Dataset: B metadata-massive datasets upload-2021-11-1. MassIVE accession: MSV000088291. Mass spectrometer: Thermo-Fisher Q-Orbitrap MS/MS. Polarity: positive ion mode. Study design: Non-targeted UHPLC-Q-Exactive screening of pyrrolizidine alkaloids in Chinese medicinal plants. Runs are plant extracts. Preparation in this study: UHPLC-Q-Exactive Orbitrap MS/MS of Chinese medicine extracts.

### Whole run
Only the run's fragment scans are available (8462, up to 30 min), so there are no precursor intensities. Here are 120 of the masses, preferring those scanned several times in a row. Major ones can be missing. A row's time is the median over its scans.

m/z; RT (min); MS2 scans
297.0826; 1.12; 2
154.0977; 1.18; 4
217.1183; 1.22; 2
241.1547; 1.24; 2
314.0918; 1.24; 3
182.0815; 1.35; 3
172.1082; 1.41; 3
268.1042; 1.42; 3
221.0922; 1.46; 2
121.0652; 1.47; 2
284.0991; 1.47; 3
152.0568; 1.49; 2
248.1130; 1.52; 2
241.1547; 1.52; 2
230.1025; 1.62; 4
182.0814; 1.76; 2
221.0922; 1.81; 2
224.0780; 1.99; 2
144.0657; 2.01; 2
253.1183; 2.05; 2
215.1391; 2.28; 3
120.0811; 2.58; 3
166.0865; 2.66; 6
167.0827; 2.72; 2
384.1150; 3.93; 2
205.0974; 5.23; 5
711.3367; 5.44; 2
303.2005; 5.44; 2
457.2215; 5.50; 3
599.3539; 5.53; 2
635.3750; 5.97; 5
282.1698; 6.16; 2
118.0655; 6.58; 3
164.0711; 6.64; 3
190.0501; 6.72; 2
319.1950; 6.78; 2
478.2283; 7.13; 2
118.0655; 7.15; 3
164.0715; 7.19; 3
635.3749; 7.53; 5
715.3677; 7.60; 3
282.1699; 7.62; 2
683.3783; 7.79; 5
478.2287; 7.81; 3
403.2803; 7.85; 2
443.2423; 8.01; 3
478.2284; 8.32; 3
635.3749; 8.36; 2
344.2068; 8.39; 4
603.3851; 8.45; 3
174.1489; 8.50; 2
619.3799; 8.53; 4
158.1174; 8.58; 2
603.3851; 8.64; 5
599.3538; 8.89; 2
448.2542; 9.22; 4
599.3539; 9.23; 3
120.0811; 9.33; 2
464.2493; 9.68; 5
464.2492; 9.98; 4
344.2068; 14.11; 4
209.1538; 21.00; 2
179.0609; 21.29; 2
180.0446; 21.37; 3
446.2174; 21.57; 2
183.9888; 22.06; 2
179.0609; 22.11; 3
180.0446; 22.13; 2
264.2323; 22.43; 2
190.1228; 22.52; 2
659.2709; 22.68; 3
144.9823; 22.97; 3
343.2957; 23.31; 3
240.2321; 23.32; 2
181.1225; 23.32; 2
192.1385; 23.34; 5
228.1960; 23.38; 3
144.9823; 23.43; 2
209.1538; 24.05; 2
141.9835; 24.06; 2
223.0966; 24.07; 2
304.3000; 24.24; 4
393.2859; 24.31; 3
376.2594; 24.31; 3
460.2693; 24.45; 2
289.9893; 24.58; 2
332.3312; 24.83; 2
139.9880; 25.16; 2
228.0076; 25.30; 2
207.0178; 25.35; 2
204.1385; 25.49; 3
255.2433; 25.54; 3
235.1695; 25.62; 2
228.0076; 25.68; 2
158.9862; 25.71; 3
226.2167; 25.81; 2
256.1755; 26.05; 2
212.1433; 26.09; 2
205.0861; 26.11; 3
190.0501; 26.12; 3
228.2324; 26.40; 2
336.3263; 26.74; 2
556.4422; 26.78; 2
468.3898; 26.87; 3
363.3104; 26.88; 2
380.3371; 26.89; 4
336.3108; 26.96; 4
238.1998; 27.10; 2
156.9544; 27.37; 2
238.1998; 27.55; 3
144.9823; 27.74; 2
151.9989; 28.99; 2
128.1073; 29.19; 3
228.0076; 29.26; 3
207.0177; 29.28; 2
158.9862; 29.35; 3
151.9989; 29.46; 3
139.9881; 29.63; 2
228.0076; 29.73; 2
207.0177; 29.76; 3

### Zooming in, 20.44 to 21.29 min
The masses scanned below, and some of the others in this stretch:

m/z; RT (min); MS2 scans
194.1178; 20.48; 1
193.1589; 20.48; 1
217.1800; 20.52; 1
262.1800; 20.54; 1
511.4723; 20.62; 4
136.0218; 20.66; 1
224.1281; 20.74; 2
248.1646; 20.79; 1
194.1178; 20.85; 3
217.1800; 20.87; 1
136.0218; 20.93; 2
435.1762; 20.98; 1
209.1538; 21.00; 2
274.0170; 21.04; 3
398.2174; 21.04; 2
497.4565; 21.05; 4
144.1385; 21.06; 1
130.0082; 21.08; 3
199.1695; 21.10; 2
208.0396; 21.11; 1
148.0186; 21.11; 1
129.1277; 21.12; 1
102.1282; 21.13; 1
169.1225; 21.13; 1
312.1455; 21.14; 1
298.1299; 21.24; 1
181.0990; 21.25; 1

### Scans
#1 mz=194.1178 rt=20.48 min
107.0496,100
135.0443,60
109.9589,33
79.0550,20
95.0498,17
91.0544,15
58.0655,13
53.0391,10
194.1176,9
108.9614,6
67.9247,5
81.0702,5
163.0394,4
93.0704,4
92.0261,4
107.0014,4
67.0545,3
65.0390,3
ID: The ion is C11H16NO2+.
Peaks: 194.1176 precursor; 135.0443 C8H7O2+ (C3H9N lost); 107.0496 C7H7O+ (C4H9NO lost); 95.0498 C6H7O+ (C5H9NO lost); 93.0704 C7H9+ (C4H7NO2 lost); 91.0544 C7H7+ (C4H9NO2 lost); 81.0702 C6H9+ (C5H7NO2 lost); 79.0550 C6H7+ (C5H9NO2 lost); 58.0655 C3H8N+ (C8H8O2 lost); 53.0391 C4H5+ (C7H11NO2 lost)

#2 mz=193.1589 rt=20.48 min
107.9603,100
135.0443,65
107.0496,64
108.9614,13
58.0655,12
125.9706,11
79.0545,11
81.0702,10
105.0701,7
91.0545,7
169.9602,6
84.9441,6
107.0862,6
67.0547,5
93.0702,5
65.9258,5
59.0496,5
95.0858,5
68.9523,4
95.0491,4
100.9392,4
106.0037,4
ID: Likely formula C13H20O ([M+H]+, ion C13H21O+). Some main peaks are unassigned, so the spectrum may be mixed.

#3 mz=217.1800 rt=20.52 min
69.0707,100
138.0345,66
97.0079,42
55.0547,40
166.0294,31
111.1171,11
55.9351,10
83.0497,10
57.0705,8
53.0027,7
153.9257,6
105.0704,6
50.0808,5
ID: Likely formula C12H24O3 ([M+H]+, ion C12H25O3+).
Peaks: 111.1171 C8H15+ (C4H10O3 lost); 105.0704 C8H9+; 83.0497 C5H7O+; 69.0707 C5H9+ (C7H16O3 lost); 57.0705 C4H9+ (C8H16O3 lost); 55.0547 C4H7+ (C8H18O3 lost); 53.0027 C3HO+
Ranked candidates for C12H24O3 [M+H]+: CC(C)C(=O)OCC(C)(C)C(O)C(C)C, p=0.07; (1-hydroxy-2,2,4-trimethylpentan-3-yl) 2-methylpropanoate, CC(C)C(=O)OC(C(C)C)C(C)(C)CO, p=0.04; other, p=0.89

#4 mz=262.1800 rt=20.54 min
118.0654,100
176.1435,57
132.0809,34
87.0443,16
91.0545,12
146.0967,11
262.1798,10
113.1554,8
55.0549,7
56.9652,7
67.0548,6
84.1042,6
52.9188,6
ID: The ion is C16H24NO2+.
Peaks: 262.1798 precursor; 176.1435 C12H18N+ (C4H6O2 lost); 146.0967 C10H12N+ (C6H12O2 lost); 132.0809 C9H10N+ (C7H14O2 lost); 118.0654 C8H8N+ (C8H16O2 lost); 91.0545 C7H7+ (C9H17NO2 lost); 87.0443 C4H7O2+ (C12H17N lost); 67.0548 C5H7+ (C11H17NO2 lost); 55.0549 C4H7+

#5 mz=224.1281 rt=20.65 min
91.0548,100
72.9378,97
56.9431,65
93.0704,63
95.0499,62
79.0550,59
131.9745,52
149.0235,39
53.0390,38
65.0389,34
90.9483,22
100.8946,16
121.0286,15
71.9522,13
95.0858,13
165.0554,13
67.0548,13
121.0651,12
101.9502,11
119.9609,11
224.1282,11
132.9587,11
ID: The ion is C12H18NO3+.
Peaks: 224.1282 precursor; 165.0554 C9H9O3+ (C3H9N lost); 121.0651 C8H9O+ (C4H9NO2 lost); 121.0286 C7H5O2+ (C5H13NO lost); 95.0858 C7H11+ (C5H7NO3 lost); 95.0499 C6H7O+ (C6H11NO2 lost); 93.0704 C7H9+ (C5H9NO3 lost); 91.0548 C7H7+ (C5H11NO3 lost); 79.0550 C6H7+ (C6H11NO3 lost); 67.0548 C5H7+ (C7H11NO3 lost); 65.0389 C5H5+ (C7H13NO3 lost); 53.0390 C4H5+ (C8H13NO3 lost)

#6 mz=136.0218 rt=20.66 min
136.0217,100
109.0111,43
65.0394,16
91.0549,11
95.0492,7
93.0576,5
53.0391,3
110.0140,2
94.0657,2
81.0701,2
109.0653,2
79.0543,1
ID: The ion is C7H6NS+.
Peaks: 136.0217 precursor; 109.0111 C6H5S+ (HCN lost); 65.0394 C5H5+ (C2HNS lost)

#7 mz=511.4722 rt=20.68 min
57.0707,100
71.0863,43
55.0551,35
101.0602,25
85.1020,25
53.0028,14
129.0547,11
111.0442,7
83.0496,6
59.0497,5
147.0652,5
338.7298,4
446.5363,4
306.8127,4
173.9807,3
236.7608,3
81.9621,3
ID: The ion is C32H63O4+.
Peaks: 147.0652 C6H11O4+; 129.0547 C6H9O3+; 111.0442 C6H7O2+; 101.0602 C5H9O2+; 85.1020 C6H13+; 83.0496 C5H7O+; 71.0863 C5H11+; 59.0497 C3H7O+; 57.0707 C4H9+; 55.0551 C4H7+; 53.0028 C3HO+

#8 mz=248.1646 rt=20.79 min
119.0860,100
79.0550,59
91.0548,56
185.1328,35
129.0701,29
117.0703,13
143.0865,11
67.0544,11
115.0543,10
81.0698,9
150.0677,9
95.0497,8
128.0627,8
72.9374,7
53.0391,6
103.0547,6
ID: The ion is C15H22NO2+.
Peaks: 185.1328 C14H17+ (CH5NO2 lost); 143.0865 C11H11+ (C4H11NO2 lost); 129.0701 C10H9+ (C5H13NO2 lost); 119.0860 C9H11+ (C6H11NO2 lost); 117.0703 C9H9+ (C6H13NO2 lost); 115.0543 C9H7+ (C6H15NO2 lost); 103.0547 C8H7+ (C7H15NO2 lost); 95.0497 C6H7O+ (C9H15NO lost); 91.0548 C7H7+ (C8H15NO2 lost); 81.0698 C6H9+ (C9H13NO2 lost); 79.0550 C6H7+ (C9H15NO2 lost); 67.0544 C5H7+ (C10H15NO2 lost); 53.0391 C4H5+ (C11H17NO2 lost)

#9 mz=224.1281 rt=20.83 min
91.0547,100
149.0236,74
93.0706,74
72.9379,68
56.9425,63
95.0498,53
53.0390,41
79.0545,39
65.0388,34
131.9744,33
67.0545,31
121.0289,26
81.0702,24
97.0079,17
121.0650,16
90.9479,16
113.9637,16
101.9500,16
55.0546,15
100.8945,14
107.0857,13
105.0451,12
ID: The ion is C12H18NO3+.
Peaks: 121.0650 C8H9O+ (C4H9NO2 lost); 121.0289 C7H5O2+ (C5H13NO lost); 107.0857 C8H11+ (C4H7NO3 lost); 95.0498 C6H7O+ (C6H11NO2 lost); 93.0706 C7H9+ (C5H9NO3 lost); 91.0547 C7H7+ (C5H11NO3 lost); 81.0702 C6H9+ (C6H9NO3 lost); 79.0545 C6H7+ (C6H11NO3 lost); 67.0545 C5H7+ (C7H11NO3 lost); 65.0388 C5H5+ (C7H13NO3 lost); 55.0546 C4H7+ (C8H11NO3 lost); 53.0390 C4H5+ (C8H13NO3 lost)

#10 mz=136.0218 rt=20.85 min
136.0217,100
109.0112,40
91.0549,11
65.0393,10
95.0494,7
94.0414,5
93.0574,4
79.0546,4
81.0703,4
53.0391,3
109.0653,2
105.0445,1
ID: The ion is C7H6NS+.
Peaks: 136.0217 precursor; 109.0112 C6H5S+ (HCN lost); 65.0393 C5H5+ (C2HNS lost)

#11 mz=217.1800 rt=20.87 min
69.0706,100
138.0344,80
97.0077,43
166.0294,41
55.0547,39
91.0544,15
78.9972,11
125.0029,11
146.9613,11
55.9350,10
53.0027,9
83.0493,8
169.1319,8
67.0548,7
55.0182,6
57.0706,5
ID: Likely formula C12H24O3 ([M+H]+, ion C12H25O3+). Some main peaks are unassigned, so the spectrum may be mixed.

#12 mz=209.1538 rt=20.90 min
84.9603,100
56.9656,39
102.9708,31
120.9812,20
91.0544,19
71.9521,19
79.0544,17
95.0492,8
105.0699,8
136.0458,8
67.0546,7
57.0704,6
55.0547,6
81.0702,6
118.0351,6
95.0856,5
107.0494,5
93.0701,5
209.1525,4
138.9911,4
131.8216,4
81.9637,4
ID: The ion is C13H21O2+. Another ion of the same compound would help confirm this. Some main peaks are unassigned, so the spectrum may be mixed.

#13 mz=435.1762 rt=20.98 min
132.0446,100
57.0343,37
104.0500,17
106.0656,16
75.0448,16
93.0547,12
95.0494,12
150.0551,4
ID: Best ion formula, uncertain: C21H27N2O8+.
Peaks: 132.0446 C8H6NO+; 106.0656 C7H8N+; 104.0500 C7H6N+; 95.0494 C6H7O+; 93.0547 C3H9O3+; 75.0448 C3H7O2+; 57.0343 C3H5O+
Ranked candidates for C21H26N2O8 [M+H]+: O=C(Nc1ccc(Cc2ccc(NC(=O)OCC(O)CO)cc2)cc1)OCC(O)CO (in silico), p=0.18; other, p=0.82

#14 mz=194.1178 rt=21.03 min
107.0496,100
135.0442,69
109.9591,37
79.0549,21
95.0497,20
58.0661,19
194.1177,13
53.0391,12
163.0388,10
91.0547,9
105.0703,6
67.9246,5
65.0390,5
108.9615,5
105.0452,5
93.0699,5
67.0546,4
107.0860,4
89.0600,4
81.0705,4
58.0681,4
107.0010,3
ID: The ion is C11H16NO2+.
Peaks: 194.1177 precursor; 135.0442 C8H7O2+ (C3H9N lost); 107.0496 C7H7O+ (C4H9NO lost); 105.0703 C8H9+ (C3H7NO2 lost); 95.0497 C6H7O+ (C5H9NO lost); 93.0699 C7H9+ (C4H7NO2 lost); 91.0547 C7H7+ (C4H9NO2 lost); 79.0549 C6H7+ (C5H9NO2 lost); 67.0546 C5H7+ (C6H9NO2 lost); 65.0390 C5H5+ (C6H11NO2 lost); 58.0661 C3H8N+ (C8H8O2 lost); 53.0391 C4H5+ (C7H11NO2 lost)

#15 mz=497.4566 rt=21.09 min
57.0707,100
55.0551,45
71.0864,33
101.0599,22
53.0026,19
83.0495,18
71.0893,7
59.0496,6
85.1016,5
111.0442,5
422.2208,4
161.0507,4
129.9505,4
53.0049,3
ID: Best ion formula, uncertain: C31H61O4+.
Peaks: 111.0442 C6H7O2+; 101.0599 C5H9O2+; 85.1016 C6H13+; 83.0495 C5H7O+; 71.0864 C5H11+; 59.0496 C3H7O+; 57.0707 C4H9+; 55.0551 C4H7+; 53.0026 C3HO+

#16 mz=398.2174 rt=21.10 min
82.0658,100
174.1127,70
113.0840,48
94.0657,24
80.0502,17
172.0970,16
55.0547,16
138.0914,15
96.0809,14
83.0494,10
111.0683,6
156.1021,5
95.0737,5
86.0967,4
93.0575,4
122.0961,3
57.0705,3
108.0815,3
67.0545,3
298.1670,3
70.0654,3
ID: Likely formula C20H31NO7 ([M+H]+, ion C20H32NO7+).
Peaks: 174.1127 C8H16NO3+; 172.0970 C8H14NO3+; 156.1021 C8H14NO2+; 138.0914 C8H12NO+; 96.0809 C6H10N+; 94.0657 C6H8N+; 86.0967 C5H12N+; 83.0494 C5H7O+; 82.0658 C5H8N+; 80.0502 C5H6N+; 55.0547 C4H7+
Ranked candidates for C20H31NO7 [M+H]+: Echimidine, CC=C(C)C(=O)OC1CCN2CC=C(COC(=O)C(O)(C(C)O)C(C)(C)O)C12, p=0.26; Echihumiline, CC(C)=CC(=O)OC1CCN2CC=C(COC(=O)C(O)(C(C)O)C(C)(C)O)C12, p=0.10; CC1OC1(C)C(=O)OC1CCN2CC=C(COC(=O)C(O)(C(C)C)C(C)O)C12, p=0.05; CC=C(C)C(=O)OC(C)C(O)(C(=O)OCC1=CCN2CCC(O)C12)C(C)(C)O (in silico), p=0.03; other, p=0.56

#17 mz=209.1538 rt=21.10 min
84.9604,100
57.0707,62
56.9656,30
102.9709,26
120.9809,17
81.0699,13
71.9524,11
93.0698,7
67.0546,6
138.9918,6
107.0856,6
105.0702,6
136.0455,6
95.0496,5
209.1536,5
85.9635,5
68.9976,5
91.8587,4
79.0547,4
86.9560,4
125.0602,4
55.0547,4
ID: The ion is C13H21O2+. Another ion of the same compound would help confirm this. Some main peaks are unassigned, so the spectrum may be mixed.

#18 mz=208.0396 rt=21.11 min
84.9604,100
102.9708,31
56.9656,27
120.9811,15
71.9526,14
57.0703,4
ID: Likely inorganic or metal-containing ion.

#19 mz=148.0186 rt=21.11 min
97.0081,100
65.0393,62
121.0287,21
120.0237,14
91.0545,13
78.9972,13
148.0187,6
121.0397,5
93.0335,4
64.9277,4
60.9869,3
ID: Losses from the precursor: CO to 120.0237. Formula: undetermined. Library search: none.

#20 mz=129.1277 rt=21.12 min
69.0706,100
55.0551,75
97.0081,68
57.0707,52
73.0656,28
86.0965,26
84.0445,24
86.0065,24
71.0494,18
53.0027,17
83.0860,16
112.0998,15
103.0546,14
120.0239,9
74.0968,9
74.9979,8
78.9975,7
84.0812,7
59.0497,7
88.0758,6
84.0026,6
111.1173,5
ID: Losses from the precursor: C2H6O to 83.0860, C4H8 to 73.0656. Fragments with one fitting formula: 111.1173 C8H15+, 86.0965 C5H12N+, 84.0812 C5H10N+, 83.0860 C6H11+, 74.0968 C4H12N+, 71.0494 C4H7O+, 59.0497 C3H7O+. Commonly read as 86.0965 (leucine or isoleucine immonium), though other structures fit. Formula: undetermined. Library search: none.

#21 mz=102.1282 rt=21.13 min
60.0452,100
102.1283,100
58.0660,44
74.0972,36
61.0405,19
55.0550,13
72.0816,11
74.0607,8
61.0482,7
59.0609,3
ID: The ion is C6H16N+.

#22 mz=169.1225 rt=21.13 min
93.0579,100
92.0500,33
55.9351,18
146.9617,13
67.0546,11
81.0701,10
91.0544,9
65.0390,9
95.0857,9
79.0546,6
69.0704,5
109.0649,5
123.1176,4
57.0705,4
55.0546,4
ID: Likely formula C10H16O2 ([M+H]+, ion C10H17O2+). Some main peaks are unassigned, so the spectrum may be mixed.

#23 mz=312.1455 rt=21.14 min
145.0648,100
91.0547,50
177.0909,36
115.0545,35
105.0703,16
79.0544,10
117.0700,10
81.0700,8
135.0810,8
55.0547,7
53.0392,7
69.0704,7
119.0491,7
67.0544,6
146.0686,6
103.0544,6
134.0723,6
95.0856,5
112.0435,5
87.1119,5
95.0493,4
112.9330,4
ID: Fragments with one fitting formula: 145.0648 C10H9O+, 135.0810 C9H11O+, 119.0491 C8H7O+, 117.0700 C9H9+, 115.0545 C9H7+, 105.0703 C8H9+, 103.0544 C8H7+, 95.0856 C7H11+, 91.0547 C7H7+, 81.0700 C6H9+, 79.0544 C6H7+, 69.0704 C5H9+, 67.0544 C5H7+, 55.0547 C4H7+, 53.0392 C4H5+. Commonly read as 91.0547 (benzyl or tropylium), though other structures fit. Formula: undetermined. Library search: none.

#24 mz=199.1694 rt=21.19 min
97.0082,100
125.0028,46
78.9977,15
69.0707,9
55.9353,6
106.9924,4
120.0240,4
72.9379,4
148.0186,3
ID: Best ion formula, uncertain: C12H23O2+. Another ion of the same compound would help confirm this. Some main peaks are unassigned, so the spectrum may be mixed.

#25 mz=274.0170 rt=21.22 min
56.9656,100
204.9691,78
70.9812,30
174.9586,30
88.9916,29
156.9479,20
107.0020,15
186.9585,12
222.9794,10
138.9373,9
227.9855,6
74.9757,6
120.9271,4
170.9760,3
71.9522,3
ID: Likely inorganic or metal-containing ion.

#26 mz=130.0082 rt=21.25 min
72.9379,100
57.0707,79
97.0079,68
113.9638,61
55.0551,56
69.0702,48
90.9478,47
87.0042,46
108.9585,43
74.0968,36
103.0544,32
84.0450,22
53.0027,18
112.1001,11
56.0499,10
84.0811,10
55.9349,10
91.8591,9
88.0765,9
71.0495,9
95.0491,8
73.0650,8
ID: Formula: undetermined. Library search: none.

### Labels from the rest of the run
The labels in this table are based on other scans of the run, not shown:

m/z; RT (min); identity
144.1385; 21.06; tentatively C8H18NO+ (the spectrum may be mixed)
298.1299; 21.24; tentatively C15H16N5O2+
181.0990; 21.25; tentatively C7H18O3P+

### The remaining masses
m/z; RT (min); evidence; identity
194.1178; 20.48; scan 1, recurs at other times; C11H16NO2+ (perhaps background, or a peak's tail)
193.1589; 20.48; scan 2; probably C13H20O [M+H]+ (the spectrum may be mixed)
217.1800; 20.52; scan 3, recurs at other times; probably C12H24O3 [M+H]+ (perhaps background, or a peak's tail)
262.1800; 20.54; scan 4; C16H24NO2+
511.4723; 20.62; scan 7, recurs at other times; C32H63O4+ (perhaps background, or a peak's tail)
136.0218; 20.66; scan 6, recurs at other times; C7H6NS+ (perhaps background, or a peak's tail)
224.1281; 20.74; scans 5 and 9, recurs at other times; C12H18NO3+ (perhaps background, or a peak's tail)
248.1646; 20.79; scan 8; C15H22NO2+
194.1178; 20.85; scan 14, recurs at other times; C11H16NO2+ (perhaps background, or a peak's tail)
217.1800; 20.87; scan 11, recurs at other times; probably C12H24O3 [M+H]+ (the spectrum may be mixed) (perhaps background, or a peak's tail)
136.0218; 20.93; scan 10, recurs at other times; C7H6NS+ (perhaps background, or a peak's tail)
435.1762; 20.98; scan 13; tentatively C21H27N2O8+
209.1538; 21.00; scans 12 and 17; probably C13H21O2+ (the spectrum may be mixed)
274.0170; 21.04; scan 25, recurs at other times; probably an inorganic or metal-containing ion (perhaps background, or a peak's tail)
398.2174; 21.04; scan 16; probably C20H31NO7 [M+H]+
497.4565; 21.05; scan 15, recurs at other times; tentatively C31H61O4+ (perhaps background, or a peak's tail)
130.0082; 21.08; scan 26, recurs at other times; unknown (perhaps background, or a peak's tail)
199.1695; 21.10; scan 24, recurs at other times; tentatively C12H23O2+ (the spectrum may be mixed) (perhaps background, or a peak's tail)
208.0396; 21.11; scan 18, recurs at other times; probably an inorganic or metal-containing ion (perhaps background, or a peak's tail)
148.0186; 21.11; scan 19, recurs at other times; unknown (perhaps background, or a peak's tail)
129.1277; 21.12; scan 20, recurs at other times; unknown (perhaps background, or a peak's tail)
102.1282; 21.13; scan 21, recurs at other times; probably C6H16N+ (perhaps background, or a peak's tail)
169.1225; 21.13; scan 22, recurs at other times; probably C10H16O2 [M+H]+ (the spectrum may be mixed) (perhaps background, or a peak's tail)
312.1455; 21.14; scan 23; unknown